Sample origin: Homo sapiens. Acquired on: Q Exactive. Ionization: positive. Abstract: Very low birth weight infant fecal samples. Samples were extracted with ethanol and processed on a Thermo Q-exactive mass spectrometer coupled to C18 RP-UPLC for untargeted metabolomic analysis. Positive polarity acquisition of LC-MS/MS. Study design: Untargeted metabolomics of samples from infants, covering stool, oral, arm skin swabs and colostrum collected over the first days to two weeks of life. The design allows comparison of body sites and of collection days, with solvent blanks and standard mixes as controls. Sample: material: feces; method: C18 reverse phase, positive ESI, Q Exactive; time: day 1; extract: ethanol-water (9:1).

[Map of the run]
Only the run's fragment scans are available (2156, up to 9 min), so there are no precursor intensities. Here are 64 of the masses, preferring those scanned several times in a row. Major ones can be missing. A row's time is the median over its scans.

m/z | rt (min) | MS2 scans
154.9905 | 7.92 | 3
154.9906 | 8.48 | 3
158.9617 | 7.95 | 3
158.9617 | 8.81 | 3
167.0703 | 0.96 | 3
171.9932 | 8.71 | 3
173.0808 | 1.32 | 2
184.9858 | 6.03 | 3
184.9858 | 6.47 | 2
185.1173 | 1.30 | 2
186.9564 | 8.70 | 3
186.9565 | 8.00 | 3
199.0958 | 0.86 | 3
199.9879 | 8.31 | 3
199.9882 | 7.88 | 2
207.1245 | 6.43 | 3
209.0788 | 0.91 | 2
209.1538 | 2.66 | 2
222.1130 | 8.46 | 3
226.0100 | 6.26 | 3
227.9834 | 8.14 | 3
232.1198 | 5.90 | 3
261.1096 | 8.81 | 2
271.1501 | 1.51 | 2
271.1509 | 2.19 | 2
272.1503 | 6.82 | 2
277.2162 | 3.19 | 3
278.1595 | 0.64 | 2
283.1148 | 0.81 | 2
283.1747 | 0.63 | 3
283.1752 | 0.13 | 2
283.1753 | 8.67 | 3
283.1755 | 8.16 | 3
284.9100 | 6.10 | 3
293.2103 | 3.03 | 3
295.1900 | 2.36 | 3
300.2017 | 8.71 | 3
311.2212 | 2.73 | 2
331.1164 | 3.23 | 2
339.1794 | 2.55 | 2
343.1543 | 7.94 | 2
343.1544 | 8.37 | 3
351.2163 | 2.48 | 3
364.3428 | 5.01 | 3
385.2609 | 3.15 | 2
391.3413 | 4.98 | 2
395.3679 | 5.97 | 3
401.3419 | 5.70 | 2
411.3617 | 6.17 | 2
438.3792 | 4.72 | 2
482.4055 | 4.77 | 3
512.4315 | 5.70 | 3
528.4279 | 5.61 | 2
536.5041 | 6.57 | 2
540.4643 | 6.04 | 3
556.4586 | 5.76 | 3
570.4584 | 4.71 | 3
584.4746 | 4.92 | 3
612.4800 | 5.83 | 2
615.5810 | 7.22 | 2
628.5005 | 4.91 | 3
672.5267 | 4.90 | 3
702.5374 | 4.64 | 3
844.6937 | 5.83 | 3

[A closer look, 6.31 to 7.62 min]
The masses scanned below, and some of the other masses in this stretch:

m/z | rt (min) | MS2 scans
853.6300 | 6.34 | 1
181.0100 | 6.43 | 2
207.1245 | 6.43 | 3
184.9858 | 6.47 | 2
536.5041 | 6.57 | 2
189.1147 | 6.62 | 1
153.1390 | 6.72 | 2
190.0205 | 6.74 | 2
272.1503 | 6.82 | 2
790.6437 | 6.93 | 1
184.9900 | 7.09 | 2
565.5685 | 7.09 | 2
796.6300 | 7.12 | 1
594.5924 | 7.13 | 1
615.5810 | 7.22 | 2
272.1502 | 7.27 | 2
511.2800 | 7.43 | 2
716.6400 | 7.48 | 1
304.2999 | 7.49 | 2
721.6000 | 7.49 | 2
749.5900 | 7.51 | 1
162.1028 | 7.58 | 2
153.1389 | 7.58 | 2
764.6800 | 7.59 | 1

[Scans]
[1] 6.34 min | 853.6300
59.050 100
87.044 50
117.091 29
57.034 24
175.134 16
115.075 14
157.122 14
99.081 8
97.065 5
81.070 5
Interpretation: Low-mass fragments fit 117.091 C6H13O2+, 87.044 C4H7O2+, 59.050 C3H7O+, 57.034 C3H5O+. No confident formula. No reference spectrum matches.

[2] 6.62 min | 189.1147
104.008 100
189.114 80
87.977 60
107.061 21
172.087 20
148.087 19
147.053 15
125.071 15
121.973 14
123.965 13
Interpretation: Tentative composition C10H13N4+. Some main peaks are unassigned, so the spectrum may be mixed.

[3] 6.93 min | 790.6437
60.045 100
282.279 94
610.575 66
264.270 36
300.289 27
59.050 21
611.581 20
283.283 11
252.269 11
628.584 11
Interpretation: Likely the lipid HexCer 38:0;O4 (C44H87NO10, [M+H]+). This scan alone may not settle the call. (p = 0.73).
Fragment ions:
- 59.050 C3H7O+
- 60.045 C2H6NO+
- 252.269 C17H34N+
- 264.270 C18H34N+
- 282.279 C18H36NO+
- 300.289 C18H38NO2+
- 610.575 C38H76NO4+

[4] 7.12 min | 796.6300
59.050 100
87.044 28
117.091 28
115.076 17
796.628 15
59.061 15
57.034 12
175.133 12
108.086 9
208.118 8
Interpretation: Low-mass fragments fit 115.076 C6H11O2+, 87.044 C4H7O2+, 59.061 C2H7N2+, 59.050 C3H7O+, 57.034 C3H5O+. No confident formula. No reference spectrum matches.

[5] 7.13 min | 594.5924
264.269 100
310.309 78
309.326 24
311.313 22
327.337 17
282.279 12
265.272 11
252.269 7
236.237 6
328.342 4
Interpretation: Tentative formulas, best first: C37H76N3O2+ 0.22. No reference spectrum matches.

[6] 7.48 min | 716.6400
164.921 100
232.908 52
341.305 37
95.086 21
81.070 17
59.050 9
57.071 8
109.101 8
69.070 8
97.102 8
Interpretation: Tentative composition C42H86NO7+. Some main peaks are unassigned, so the spectrum may be mixed.

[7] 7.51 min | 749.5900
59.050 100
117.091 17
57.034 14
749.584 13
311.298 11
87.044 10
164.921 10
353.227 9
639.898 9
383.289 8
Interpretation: Low-mass fragments fit 87.044 C4H7O2+, 59.050 C3H7O+, 57.034 C3H5O+. Tentative formulas, best first: C40H81N2O10+ 0.34. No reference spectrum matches.

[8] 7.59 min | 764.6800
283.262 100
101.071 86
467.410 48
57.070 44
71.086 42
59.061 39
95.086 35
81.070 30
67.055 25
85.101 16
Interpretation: Low-mass fragments fit 101.071 C4H9N2O+, 95.086 C7H11+, 85.101 C6H13+, 81.070 C6H9+, 71.086 C5H11+, 67.055 C5H7+, 59.061 C2H7N2+, 57.070 C4H9+. No confident formula. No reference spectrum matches.

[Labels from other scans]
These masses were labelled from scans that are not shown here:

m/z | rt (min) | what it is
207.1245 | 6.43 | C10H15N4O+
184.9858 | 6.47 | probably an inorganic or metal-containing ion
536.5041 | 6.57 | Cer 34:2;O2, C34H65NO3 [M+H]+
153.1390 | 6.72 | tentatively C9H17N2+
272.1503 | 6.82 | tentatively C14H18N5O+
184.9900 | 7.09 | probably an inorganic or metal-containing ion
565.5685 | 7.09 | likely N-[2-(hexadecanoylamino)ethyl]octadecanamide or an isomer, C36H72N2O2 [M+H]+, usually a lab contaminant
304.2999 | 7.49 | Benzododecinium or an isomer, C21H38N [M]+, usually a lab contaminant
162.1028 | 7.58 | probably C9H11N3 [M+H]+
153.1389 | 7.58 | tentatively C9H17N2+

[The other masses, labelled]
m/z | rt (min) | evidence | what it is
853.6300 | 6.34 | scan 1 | unassigned
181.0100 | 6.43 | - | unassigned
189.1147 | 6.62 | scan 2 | tentatively C10H13N4+ (the spectrum may be mixed)
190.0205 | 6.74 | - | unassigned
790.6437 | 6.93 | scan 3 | likely HexCer 38:0;O4, C44H87NO10 [M+H]+
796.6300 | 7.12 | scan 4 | unassigned
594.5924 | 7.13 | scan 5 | unassigned
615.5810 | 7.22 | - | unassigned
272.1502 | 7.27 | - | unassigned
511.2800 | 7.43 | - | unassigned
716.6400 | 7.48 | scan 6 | tentatively C42H86NO7+ (the spectrum may be mixed)
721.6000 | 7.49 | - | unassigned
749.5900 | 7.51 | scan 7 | unassigned
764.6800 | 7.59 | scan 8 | unassigned